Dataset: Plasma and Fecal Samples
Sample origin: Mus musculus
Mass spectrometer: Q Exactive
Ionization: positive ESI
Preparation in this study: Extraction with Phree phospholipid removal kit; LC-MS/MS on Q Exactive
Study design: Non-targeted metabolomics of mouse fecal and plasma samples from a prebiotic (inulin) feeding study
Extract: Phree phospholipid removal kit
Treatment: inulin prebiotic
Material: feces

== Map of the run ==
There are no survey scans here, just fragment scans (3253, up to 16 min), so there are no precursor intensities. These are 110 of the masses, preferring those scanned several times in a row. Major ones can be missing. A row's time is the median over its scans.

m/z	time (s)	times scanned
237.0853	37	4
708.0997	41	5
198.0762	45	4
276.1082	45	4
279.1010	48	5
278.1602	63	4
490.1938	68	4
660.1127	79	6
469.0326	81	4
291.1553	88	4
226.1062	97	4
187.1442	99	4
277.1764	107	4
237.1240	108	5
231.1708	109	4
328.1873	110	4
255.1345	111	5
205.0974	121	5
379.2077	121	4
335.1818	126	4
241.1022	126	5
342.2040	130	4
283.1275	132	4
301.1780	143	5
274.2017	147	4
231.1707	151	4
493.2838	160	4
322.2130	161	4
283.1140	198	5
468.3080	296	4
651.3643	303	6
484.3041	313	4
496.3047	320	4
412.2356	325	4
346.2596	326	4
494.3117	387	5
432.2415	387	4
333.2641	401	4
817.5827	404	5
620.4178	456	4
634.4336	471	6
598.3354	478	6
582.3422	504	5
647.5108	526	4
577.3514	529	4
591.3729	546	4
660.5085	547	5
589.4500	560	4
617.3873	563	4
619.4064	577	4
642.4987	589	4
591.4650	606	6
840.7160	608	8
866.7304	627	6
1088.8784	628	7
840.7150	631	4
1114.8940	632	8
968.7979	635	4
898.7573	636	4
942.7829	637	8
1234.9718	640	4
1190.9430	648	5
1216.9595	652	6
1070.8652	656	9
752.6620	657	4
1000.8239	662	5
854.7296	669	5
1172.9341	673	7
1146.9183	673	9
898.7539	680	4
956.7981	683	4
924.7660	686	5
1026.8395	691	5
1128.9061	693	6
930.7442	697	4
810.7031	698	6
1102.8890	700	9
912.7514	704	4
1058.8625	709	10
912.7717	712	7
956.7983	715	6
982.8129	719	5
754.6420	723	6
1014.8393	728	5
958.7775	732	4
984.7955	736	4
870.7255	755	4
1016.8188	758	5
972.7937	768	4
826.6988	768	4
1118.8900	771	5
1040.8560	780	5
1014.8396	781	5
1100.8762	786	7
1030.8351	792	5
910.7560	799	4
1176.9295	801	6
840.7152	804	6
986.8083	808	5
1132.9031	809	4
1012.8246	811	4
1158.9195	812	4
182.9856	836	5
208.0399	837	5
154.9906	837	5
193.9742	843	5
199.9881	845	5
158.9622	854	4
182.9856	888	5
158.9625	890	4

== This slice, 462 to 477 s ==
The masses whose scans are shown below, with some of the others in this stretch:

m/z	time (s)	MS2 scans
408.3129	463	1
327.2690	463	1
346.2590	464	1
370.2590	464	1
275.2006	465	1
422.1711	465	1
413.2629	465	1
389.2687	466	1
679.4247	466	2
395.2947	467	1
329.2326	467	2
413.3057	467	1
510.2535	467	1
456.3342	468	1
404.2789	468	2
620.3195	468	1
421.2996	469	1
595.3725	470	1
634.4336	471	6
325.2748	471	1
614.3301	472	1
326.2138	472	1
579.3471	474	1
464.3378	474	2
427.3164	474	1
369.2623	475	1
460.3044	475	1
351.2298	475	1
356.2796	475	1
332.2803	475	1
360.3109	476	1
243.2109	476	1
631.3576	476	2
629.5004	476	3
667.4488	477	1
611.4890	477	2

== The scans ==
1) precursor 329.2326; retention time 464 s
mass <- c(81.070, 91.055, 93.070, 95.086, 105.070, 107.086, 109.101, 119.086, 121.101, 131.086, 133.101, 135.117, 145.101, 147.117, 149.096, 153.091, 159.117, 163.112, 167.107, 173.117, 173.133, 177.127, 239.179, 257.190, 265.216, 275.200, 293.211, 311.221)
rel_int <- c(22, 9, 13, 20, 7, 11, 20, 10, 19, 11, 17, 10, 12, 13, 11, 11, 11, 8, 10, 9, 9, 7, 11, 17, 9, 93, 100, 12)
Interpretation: Ion formula C18H33O5+; adduct and structure open. Confidence 1.00. Class: Fatty Acyls.
Peaks:
  81.070 C6H9+
  91.055 C7H7+
  93.070 C7H9+
  95.086 C7H11+
  105.070 C8H9+
  107.086 C8H11+
  109.101 C8H13+
  119.086 C9H11+
  131.086 C10H11+
  133.101 C10H13+
  135.117 C10H15+ loss of C8H18O5
  145.101 C11H13+
  147.117 C11H15+
  149.096 C10H13O+
  153.091 C9H13O2+ loss of C9H20O3
  159.117 C12H15+
  163.112 C11H15O+
  167.107 C10H15O2+ loss of C8H18O3
  173.117 C9H17O3+ loss of C9H16O2
  173.133 C13H17+
  177.127 C12H17O+
  239.179 C18H23+
  257.190 C18H25O+
  265.216 C17H29O2+ loss of CH2O2 + H2O
  275.200 C18H27O2+ loss of 3 H2O
  293.211 C18H29O3+ loss of 2 H2O
  311.221 C18H31O4+ loss of H2O

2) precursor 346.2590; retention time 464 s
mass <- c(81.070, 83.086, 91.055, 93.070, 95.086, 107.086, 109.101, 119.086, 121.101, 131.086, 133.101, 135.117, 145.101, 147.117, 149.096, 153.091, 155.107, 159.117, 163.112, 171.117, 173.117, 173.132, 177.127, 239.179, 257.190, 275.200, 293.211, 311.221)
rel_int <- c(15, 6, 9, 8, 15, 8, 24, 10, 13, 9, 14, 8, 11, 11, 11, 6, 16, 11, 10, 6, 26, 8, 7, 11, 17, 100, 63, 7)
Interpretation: A weak lead: FA 18:2;O3, C18H32O5, [M+NH4]+. Confidence 0.69.
Peaks:
  81.070 C6H9+
  83.086 C6H11+
  91.055 C7H7+
  93.070 C7H9+
  95.086 C7H11+
  107.086 C8H11+
  109.101 C8H13+
  119.086 C9H11+
  131.086 C10H11+
  133.101 C10H13+
  135.117 C10H15+
  145.101 C11H13+
  147.117 C11H15+
  149.096 C10H13O+
  153.091 C9H13O2+
  155.107 C9H15O2+ loss of C9H21NO3
  159.117 C12H15+
  163.112 C11H15O+
  171.117 C13H15+
  173.117 C9H17O3+ loss of C9H19NO2
  173.132 C13H17+
  177.127 C12H17O+
  257.190 C18H25O+
  275.200 C18H27O2+
  293.211 C18H29O3+ loss of 2 H2O + NH3
  311.221 C18H31O4+ loss of H2O + NH3

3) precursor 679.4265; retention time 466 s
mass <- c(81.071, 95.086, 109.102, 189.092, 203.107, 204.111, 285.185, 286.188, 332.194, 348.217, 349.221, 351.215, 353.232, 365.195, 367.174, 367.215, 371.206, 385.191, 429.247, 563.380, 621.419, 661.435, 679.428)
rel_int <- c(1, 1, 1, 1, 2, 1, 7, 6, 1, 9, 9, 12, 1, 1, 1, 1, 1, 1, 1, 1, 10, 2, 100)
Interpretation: Fragments with one fitting formula: 109.102 C8H13+, 95.086 C7H11+, 81.071 C6H9+. Formula: undetermined. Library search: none.

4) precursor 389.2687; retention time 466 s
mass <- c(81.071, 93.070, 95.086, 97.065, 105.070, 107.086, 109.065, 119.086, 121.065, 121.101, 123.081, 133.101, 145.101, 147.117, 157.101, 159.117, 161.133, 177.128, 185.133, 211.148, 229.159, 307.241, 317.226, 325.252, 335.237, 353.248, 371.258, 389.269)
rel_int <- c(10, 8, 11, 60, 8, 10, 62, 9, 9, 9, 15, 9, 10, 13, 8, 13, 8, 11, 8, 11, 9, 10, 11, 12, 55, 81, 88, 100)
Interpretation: Tentatively 12beta-Hydroxy-3-oxochol-4-en-24-oic Acid, CC(CCC(=O)O)C1CCC2C3CCC4=CC(=O)CCC4(C)C3CC(O)C12C or a related isomer (C24H36O4, [M+H]+). Confidence 0.51.
Peaks:
  81.071 C6H9+
  93.070 C7H9+
  95.086 C7H11+
  97.065 C6H9O+
  105.070 C8H9+
  107.086 C8H11+
  109.065 C7H9O+
  119.086 C9H11+
  121.065 C8H9O+
  123.081 C8H11O+
  133.101 C10H13+
  145.101 C11H13+
  147.117 C11H15+
  157.101 C12H13+
  159.117 C12H15+
  161.133 C12H17+
  177.128 C12H17O+
  185.133 C14H17+
  211.148 C16H19+ loss of C8H18O4
  229.159 C16H21O+ loss of C8H16O3
  307.241 C23H31+
  317.226 C24H29+
  325.252 C23H33O+ loss of CH2O2 + H2O
  335.237 C24H31O+ loss of 3 H2O
  353.248 C24H33O2+ loss of 2 H2O
  371.258 C24H35O3+ loss of H2O
  389.269 precursor
Possible structures for C24H36O4 [M+H]+ (probability):
  34% 12beta-Hydroxy-3-oxochol-4-en-24-oic Acid, CC(CCC(=O)O)C1CCC2C3CCC4=CC(=O)CCC4(C)C3CC(O)C12C
  5% 6beta-Hydroxy-3-oxochol-4-en-24-oic Acid, CC(CCC(=O)O)C1CCC2C3CC(O)C4=CC(=O)CCC4(C)C3CCC12C
  61% none of these

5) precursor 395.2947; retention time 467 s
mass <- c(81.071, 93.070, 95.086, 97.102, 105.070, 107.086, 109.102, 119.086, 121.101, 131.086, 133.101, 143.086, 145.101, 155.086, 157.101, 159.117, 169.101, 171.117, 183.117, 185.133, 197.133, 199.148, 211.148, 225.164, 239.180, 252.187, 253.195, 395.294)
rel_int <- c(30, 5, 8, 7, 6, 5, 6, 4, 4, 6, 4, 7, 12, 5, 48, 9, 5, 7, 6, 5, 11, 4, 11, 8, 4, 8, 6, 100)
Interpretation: Ion formula C27H39O2+; adduct and structure open. Confidence 1.00. Class: Steroids and steroid derivatives.
Peaks:
  81.071 C6H9+
  93.070 C7H9+
  95.086 C7H11+
  97.102 C7H13+
  105.070 C8H9+
  107.086 C8H11+
  109.102 C8H13+
  119.086 C9H11+
  131.086 C10H11+
  133.101 C10H13+
  143.086 C11H11+
  145.101 C11H13+
  155.086 C12H11+
  157.101 C12H13+
  159.117 C12H15+
  169.101 C13H13+
  171.117 C13H15+
  183.117 C14H15+
  185.133 C14H17+
  197.133 C15H17+ loss of C12H22O2
  199.148 C15H19+ loss of C12H20O2
  211.148 C16H19+ loss of C11H20O2
  225.164 C17H21+ loss of C10H18O2
  239.180 C18H23+ loss of C9H16O2
  252.187 C19H24+•
  253.195 C19H25+ loss of C8H14O2
  395.294 precursor

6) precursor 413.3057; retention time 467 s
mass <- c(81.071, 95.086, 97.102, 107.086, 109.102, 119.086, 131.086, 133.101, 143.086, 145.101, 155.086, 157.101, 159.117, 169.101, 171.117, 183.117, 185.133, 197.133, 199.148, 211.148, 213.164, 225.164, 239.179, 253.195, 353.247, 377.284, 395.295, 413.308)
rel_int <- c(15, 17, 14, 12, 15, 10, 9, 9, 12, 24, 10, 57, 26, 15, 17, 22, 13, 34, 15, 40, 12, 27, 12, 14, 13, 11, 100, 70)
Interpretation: Level 3: related to the [M+H-2H2O]+ ion of trihydroxycholestanoic acid, CC(CCCC(C)C1CCC2C3C(O)CC4CC(O)CCC4(C)C3CC(O)C12C)C(=O)O, with -H2 (-2.0157 Da). 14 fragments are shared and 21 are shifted. That gives C27H41O3+. The link is tentative.
Peaks:
  95.086 C7H11+
  107.086 C8H11+
  109.102 C8H13+
  119.086 C9H11+
  131.086 C10H11+
  133.101 C10H13+
  143.086 C11H11+
  145.101 C11H13+
  155.086 C12H11+
  157.101 C12H13+
  159.117 C12H15+
  169.101 C13H13+
  171.117 C13H15+
  183.117 C14H15+
  185.133 C14H17+
  197.133 C15H17+
  199.148 C15H19+
  211.148 C16H19+
  213.164 C16H21+
  225.164 C17H21+ loss of C10H20O3
  239.179 C18H23+ loss of C9H18O3
  253.195 C19H25+ loss of C8H16O3
  353.247 C24H33O2+ loss of C3H8O
  377.284 C27H37O+ loss of 2 H2O
  395.295 C27H39O2+ loss of H2O
  413.308 precursor

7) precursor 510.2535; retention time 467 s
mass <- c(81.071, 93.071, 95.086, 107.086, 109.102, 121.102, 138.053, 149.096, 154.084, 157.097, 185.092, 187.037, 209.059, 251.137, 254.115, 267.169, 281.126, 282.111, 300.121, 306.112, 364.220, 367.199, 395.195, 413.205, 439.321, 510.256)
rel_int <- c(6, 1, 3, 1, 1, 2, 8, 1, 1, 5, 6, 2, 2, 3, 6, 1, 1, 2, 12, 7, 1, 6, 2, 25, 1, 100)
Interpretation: Fragments with one fitting formula: 109.102 C8H13+, 107.086 C8H11+, 95.086 C7H11+, 81.071 C6H9+. Formula: undetermined. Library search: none.

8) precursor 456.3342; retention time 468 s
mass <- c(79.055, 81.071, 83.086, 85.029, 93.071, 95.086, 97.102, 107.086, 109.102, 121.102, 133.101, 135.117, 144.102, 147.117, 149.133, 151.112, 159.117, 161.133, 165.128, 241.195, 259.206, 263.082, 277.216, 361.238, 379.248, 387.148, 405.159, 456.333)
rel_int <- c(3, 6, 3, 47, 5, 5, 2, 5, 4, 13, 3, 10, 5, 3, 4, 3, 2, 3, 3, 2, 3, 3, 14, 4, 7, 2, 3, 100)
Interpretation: Level 3: CAR 18:2;O2 | C25H45NO6 | [M+H]+.
Peaks:
  79.055 C6H7+
  81.071 C6H9+
  83.086 C6H11+
  85.029 C4H5O2+
  93.071 C7H9+
  95.086 C7H11+
  97.102 C7H13+
  107.086 C8H11+
  109.102 C8H13+
  133.101 C10H13+
  135.117 C10H15+
  144.102 C7H14NO2+
  147.117 C11H15+
  149.133 C11H17+
  151.112 C10H15O+
  159.117 C12H15+
  161.133 C12H17+
  165.128 C11H17O+
  241.195 C18H25+
  277.216 C18H29O2+ loss of C7H17NO4
  361.238 C22H33O4+
  379.248 C22H35O5+
  456.333 precursor

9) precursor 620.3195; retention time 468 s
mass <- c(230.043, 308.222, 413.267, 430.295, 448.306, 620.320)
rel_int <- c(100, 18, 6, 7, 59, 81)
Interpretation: Tentative formulas, best first: C29H51NO11P+ 0.51; C34H47NNaO8+ 0.10. The first would be C29H50NO11P as [M+H]+. If C29H51NO11P+: assigned ions: 448.306 C26H42NO5+, 413.267 C19H42O7P+, 308.222 C18H30NO3+, 230.043 C5H13NO7P+. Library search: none.

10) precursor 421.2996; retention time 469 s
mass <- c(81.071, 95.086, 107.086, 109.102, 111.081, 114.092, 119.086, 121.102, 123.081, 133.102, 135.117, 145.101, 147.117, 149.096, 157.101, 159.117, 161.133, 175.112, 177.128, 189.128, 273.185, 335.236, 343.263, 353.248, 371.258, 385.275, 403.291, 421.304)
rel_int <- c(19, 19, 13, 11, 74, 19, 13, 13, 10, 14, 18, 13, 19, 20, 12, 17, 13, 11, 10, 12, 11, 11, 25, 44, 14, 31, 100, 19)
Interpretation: Losses from the precursor: H2O to 403.291. Fragments with one fitting formula: 161.133 C12H17+, 159.117 C12H15+, 157.101 C12H13+, 149.096 C10H13O+, 147.117 C11H15+, 145.101 C11H13+, 135.117 C10H15+, 133.102 C10H13+, 123.081 C8H11O+, 119.086 C9H11+, 114.092 C6H12NO+, 111.081 C7H11O+, 109.102 C8H13+, 107.086 C8H11+, 95.086 C7H11+, 81.071 C6H9+. Formula: undetermined. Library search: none.

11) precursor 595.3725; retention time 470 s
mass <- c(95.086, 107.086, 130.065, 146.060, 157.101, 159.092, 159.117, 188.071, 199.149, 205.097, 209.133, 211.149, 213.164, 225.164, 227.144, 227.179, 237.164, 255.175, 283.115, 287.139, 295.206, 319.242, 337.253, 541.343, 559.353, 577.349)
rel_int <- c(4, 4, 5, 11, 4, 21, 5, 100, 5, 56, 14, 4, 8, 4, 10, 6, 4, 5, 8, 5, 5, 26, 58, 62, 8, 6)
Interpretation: Putatively Trp-CA (C35H50N2O6, [M+H]+): CC(CCC(=O)NC(Cc1c[nH]c2ccccc12)C(=O)O)C1CCC2C3C(O)CC4CC(O)CCC4(C)C3CC(O)C12C.
Peaks:
  95.086 C7H11+
  107.086 C8H11+
  130.065 C9H8N+ indolylmethyl (quinolinium)
  146.060 C9H8NO+
  157.101 C12H13+
  159.092 C10H11N2+ tryptophan immonium
  159.117 C12H15+
  188.071 C11H10NO2+ (*C(Cc1c[nH]c2ccccc12)C(=O)O)
  199.149 C15H19+
  205.097 C11H13N2O2+ (*NC(Cc1c[nH]c2ccccc12)C(=O)O)
  209.133 C16H17+
  211.149 C16H19+
  213.164 C16H21+
  225.164 C17H21+
  227.144 C16H19O+
  237.164 C18H21+
  255.175 C18H23O+
  287.139 C16H19N2O3+ (*C(C)CCC(=O)NC(Cc1c[nH]c2ccccc12)C(=O)O)
  295.206 C21H27O+
  319.242 C24H31+
  337.253 C24H33O+
  541.343 C35H45N2O3+ loss of 3 H2O
  559.353 C35H47N2O4+ loss of 2 H2O

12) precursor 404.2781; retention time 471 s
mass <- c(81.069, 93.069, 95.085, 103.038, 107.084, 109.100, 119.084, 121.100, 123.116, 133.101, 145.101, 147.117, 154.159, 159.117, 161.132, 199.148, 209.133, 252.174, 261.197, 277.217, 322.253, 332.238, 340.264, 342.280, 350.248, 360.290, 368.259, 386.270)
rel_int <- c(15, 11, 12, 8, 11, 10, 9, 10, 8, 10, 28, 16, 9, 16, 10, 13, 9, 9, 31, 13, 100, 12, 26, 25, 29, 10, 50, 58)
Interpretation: Likely formula C24H37NO4 ([M+H]+, ion C24H38NO4+). Confidence 0.93. Class: Steroids and steroid derivatives.
Peaks:
  81.069 C6H9+
  133.101 C10H13+
  145.101 C11H13+
  147.117 C11H15+
  154.159 C10H20N+
  159.117 C12H15+
  161.132 C12H17+
  199.148 C15H19+
  209.133 C16H17+
  277.217 C18H29O2+ loss of C6H9NO2
  322.253 C23H32N+
  332.238 C24H30N+
  340.264 C23H34NO+ loss of CH2O2 + H2O
  342.280 C23H36NO+ loss of CH2O3
  350.248 C24H32NO+ loss of 3 H2O
  360.290 C23H38NO2+ loss of CO2
  368.259 C24H34NO2+ loss of 2 H2O
  386.270 C24H36NO3+ loss of H2O

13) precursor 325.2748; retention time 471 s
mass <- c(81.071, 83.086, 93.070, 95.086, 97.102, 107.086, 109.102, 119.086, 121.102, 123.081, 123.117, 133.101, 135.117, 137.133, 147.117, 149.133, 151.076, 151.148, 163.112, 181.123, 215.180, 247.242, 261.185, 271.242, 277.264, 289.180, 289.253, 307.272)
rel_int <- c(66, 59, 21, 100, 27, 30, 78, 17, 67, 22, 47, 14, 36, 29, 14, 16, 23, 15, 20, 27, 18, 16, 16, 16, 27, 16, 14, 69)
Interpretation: Ion formula C20H37O3+; adduct and structure open. Confidence 0.99.
Peaks:
  81.071 C6H9+
  83.086 C6H11+
  93.070 C7H9+
  95.086 C7H11+
  97.102 C7H13+
  107.086 C8H11+
  109.102 C8H13+
  119.086 C9H11+
  123.081 C8H11O+
  123.117 C9H15+
  133.101 C10H13+
  135.117 C10H15+ loss of C10H22O3
  137.133 C10H17+ loss of C10H20O3
  147.117 C11H15+
  149.133 C11H17+ loss of C9H20O3
  151.076 C9H11O2+
  151.148 C11H19+ loss of C9H18O3
  163.112 C11H15O+
  181.123 C11H17O2+ loss of C9H20O
  247.242 C18H31+ loss of C2H6O3
  271.242 C20H31+ loss of 3 H2O
  289.253 C20H33O+ loss of 2 H2O

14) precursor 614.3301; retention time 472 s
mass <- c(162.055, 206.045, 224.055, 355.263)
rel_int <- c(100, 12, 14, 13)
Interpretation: Best ion formula, uncertain: C34H48NO9+. This ion alone may not settle the call. Confidence 0.57.
Peaks:
  162.055 C9H8NO2+
  206.045 C10H8NO4+
  224.055 C10H10NO5+
  355.263 C24H35O2+

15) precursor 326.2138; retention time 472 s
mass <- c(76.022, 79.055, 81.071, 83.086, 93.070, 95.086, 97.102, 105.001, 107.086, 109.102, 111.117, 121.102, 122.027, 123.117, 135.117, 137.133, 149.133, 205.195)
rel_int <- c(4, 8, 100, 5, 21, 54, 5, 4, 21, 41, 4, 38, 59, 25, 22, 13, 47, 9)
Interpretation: [M+H]+ of C18H31NO2S, probably S-farnesylcysteine, CC(C)=CCCC(C)=CCCC(C)=CCSCC(N)C(=O)O. Confidence 0.70.
Peaks:
  76.022 C2H6NS+
  79.055 C6H7+
  81.071 C6H9+
  83.086 C6H11+ (*CCC=C(C)C)
  93.070 C7H9+
  95.086 C7H11+
  97.102 C7H13+
  105.001 C3H5O2S+
  107.086 C8H11+
  109.102 C8H13+
  111.117 C8H15+
  122.027 C3H8NO2S+
  123.117 C9H15+ (*C=C(C)CCC=C(C)C)
  135.117 C10H15+ loss of C8H17NO2S
  137.133 C10H17+ (*CC=C(C)CCC=C(C)C)
  149.133 C11H17+ loss of C7H15NO2S
  205.195 C15H25+ (*CC=C(C)CCC=C(C)CCC=C(C)C)
Possible structures for C18H31NO2S [M+H]+ (probability):
  70% S-farnesylcysteine, CC(C)=CCCC(C)=CCCC(C)=CCSCC(N)C(=O)O
  8% CC(C)=CCCC(C)=CCCC(C)=CCNC(CS)C(=O)O
  22% none of these

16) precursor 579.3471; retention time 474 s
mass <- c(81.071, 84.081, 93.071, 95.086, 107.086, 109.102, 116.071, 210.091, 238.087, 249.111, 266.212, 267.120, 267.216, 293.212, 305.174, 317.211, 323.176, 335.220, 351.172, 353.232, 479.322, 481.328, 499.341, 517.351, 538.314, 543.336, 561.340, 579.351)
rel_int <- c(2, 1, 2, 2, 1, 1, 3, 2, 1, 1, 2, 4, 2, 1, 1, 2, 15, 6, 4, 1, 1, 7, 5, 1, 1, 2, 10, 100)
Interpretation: Fragments with one fitting formula: 116.071 C5H10NO2+, 109.102 C8H13+, 107.086 C8H11+, 95.086 C7H11+, 93.071 C7H9+, 84.081 C5H10N+, 81.071 C6H9+. Formula: undetermined. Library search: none.

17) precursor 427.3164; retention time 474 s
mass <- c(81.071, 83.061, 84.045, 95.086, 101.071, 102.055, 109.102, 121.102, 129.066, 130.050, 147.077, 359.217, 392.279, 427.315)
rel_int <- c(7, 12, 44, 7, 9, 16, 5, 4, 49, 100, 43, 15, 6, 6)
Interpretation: Likely formula C23H42N2O5 ([M+H]+, ion C23H43N2O5+). Confidence 0.94. Class: Carboxylic acids and derivatives.
Peaks:
  81.071 C6H9+
  83.061 C4H7N2+
  84.045 C4H6NO+
  95.086 C7H11+
  101.071 C4H9N2O+
  102.055 C4H8NO2+
  109.102 C8H13+
  129.066 C5H9N2O2+
  130.050 C5H8NO3+
  147.077 C5H11N2O3+
  392.279 C23H38NO4+ loss of H2O + NH3
  427.315 precursor

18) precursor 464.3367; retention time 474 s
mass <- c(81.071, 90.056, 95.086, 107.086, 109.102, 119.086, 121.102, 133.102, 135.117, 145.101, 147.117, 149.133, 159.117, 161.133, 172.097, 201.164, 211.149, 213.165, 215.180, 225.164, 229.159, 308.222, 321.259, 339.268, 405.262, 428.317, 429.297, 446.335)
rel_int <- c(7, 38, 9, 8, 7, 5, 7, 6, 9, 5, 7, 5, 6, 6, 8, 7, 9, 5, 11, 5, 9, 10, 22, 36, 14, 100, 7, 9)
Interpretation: Putatively Ala-DCA (C27H45NO5, [M+H]+): CC(NC(=O)CCC(C)C1CCC2C3CCC4CC(O)CCC4(C)C3CC(O)C12C)C(=O)O Could also be Ala-HDCA (CC(NC(=O)CCC(C)C1CCC2C3CC(O)C4CC(O)CCC4(C)C3CCC12C)C(=O)O).
Peaks:
  81.071 C6H9+
  90.056 C3H8NO2+
  95.086 C7H11+
  107.086 C8H11+
  109.102 C8H13+
  119.086 C9H11+
  133.102 C10H13+
  135.117 C10H15+
  145.101 C11H13+
  147.117 C11H15+
  149.133 C11H17+
  159.117 C12H15+
  161.133 C12H17+
  172.097 C8H14NO3+
  201.164 C15H21+
  211.149 C16H19+
  213.165 C16H21+
  215.180 C16H23+
  225.164 C17H21+
  229.159 C16H21O+
  321.259 C24H33+
  339.268 C24H35O+
  428.317 C27H42NO3+ loss of 2 H2O

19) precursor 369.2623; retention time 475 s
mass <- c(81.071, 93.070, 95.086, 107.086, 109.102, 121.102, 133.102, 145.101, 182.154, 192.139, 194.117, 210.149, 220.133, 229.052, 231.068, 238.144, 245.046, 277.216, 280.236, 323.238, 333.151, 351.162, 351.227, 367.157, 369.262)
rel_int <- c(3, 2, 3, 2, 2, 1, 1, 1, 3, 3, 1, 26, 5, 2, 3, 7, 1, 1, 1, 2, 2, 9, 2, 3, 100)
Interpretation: Fragments with one fitting formula: 145.101 C11H13+, 109.102 C8H13+, 107.086 C8H11+, 95.086 C7H11+, 93.070 C7H9+, 81.071 C6H9+. Formula: undetermined. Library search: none.

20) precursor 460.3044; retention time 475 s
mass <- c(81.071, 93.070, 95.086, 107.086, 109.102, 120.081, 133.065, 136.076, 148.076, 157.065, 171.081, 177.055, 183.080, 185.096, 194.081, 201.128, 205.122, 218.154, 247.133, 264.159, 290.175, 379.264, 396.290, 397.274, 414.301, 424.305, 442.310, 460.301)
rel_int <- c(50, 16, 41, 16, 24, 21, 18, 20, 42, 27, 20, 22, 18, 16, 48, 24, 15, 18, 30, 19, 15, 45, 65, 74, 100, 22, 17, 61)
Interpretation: Losses from the precursor: CH2O2 to 414.301, CH2O2 + H2O to 396.290. Tentative formulas, best first: C27H42NO5+ 0.61. The first would be C27H41NO5 as [M+H]+. If C27H42NO5+: fragment formulas: 414.301 C26H40NO3+, 397.274 C26H37O3+, 396.290 C26H38NO2+, 379.264 C26H35O2+, 290.175 C17H24NO3+, 264.159 C15H22NO3+, 247.133 C15H19O3+, 218.154 C14H20NO+, 205.122 C13H17O2+, 201.128 C14H17O+, 194.081 C10H12NO3+, 185.096 C13H13O+, 183.080 C13H11O+, 177.055 C10H9O3+, 171.081 C12H11O+, 157.065 C11H9O+, 148.076 C9H10NO+, 136.076 C8H10NO+, 133.065 C9H9O+, 120.081 C8H10N+, 109.102 C8H13+, 107.086 C8H11+, 95.086 C7H11+, 93.070 C7H9+, 81.071 C6H9+. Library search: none.

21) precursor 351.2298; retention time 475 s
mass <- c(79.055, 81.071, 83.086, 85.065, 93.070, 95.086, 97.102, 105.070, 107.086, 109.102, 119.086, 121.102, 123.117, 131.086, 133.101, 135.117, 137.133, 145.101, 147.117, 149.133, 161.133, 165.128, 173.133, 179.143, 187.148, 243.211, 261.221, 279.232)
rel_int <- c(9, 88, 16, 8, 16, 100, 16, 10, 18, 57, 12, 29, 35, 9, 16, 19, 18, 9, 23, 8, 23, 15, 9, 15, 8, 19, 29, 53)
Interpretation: Fragments with one fitting formula: 173.133 C13H17+, 161.133 C12H17+, 149.133 C11H17+, 147.117 C11H15+, 145.101 C11H13+, 137.133 C10H17+, 135.117 C10H15+, 133.101 C10H13+, 131.086 C10H11+, 123.117 C9H15+, 119.086 C9H11+, 109.102 C8H13+, 107.086 C8H11+, 105.070 C8H9+, 97.102 C7H13+, 95.086 C7H11+, 93.070 C7H9+, 85.065 C5H9O+, 83.086 C6H11+, 81.071 C6H9+, 79.055 C6H7+. Formula: undetermined. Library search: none.

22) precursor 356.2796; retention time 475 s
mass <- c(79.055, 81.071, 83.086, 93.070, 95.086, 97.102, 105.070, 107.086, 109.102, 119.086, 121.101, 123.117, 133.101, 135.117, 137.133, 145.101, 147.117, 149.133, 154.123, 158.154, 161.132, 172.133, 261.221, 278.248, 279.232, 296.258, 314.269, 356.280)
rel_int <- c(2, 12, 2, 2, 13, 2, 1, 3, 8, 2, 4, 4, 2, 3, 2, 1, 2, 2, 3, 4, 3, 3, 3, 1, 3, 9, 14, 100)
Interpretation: Ion formula C20H38NO4+; adduct and structure open. Confidence 0.99.
Peaks:
  79.055 C6H7+
  81.071 C6H9+
  83.086 C6H11+
  93.070 C7H9+
  95.086 C7H11+
  97.102 C7H13+
  105.070 C8H9+
  107.086 C8H11+
  109.102 C8H13+
  119.086 C9H11+
  123.117 C9H15+
  133.101 C10H13+
  135.117 C10H15+
  137.133 C10H17+
  145.101 C11H13+
  147.117 C11H15+
  149.133 C11H17+
  154.123 C9H16NO+
  158.154 C9H20NO+ loss of C11H18O3
  161.132 C12H17+
  172.133 C9H18NO2+ loss of C11H20O2
  261.221 C18H29O+
  278.248 C18H32NO+ loss of C2H6O3
  279.232 C18H31O2+ loss of C2H7NO2
  296.258 C18H34NO2+ loss of C2H4O2
  314.269 C18H36NO3+ loss of C2H2O
  356.280 precursor

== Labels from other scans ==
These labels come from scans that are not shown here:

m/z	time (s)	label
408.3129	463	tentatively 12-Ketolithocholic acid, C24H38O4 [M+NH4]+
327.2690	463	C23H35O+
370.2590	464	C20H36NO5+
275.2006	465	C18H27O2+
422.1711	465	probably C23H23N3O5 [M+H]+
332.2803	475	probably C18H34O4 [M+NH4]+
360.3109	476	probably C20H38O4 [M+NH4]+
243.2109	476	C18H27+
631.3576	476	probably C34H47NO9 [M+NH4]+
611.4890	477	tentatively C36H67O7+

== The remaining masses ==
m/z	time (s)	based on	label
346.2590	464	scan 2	tentatively FA 18:2;O3, C18H32O5 [M+NH4]+
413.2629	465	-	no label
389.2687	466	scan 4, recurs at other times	tentatively 12beta-Hydroxy-3-oxochol-4-en-24-oic Acid or an isomer, C24H36O4 [M+H]+ (perhaps background, or a peak's tail)
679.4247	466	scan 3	no label
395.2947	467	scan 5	C27H39O2+
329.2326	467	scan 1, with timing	probably [M+H]+ of the molecule that gives 346.2590 (tentatively FA 18:2;O3)
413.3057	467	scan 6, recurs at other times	C27H41O3+ (perhaps background, or a peak's tail)
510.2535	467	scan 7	no label
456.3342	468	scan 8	CAR 18:2;O2, C25H45NO6 [M+H]+
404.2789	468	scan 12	probably C24H37NO4 [M+H]+
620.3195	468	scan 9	no label
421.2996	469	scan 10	no label
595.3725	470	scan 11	putatively Trp-CA, C35H50N2O6 [M+H]+
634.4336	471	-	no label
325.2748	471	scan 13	C20H37O3+
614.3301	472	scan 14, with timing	probably [M+H]+ of the molecule that gives 631.3576 (C34H47NO9)
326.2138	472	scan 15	likely S-farnesylcysteine, C18H31NO2S [M+H]+
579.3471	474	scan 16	no label
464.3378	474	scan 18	putatively Ala-DCA or an isomer, C27H45NO5 [M+H]+
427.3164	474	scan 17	probably C23H42N2O5 [M+H]+
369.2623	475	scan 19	no label
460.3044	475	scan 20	no label
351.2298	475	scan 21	no label
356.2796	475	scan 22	C20H38NO4+
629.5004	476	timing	probably [2M+H]+ of the molecule that gives 332.2803 (C18H34O4)
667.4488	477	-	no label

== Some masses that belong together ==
- At 464 s, 2 masses probably come from one molecule, tentatively FA 18:2;O3 (C18H32O5): 346.2590 [M+NH4]+ and 329.2326 [M+H]+.
- At 475 s, 2 masses probably come from one molecule, C18H34O4: 332.2803 [M+NH4]+ and 629.5004 [2M+H]+.
- At 476 s, 2 masses probably come from one molecule, C34H47NO9: 631.3576 [M+NH4]+ and 614.3301 [M+H]+.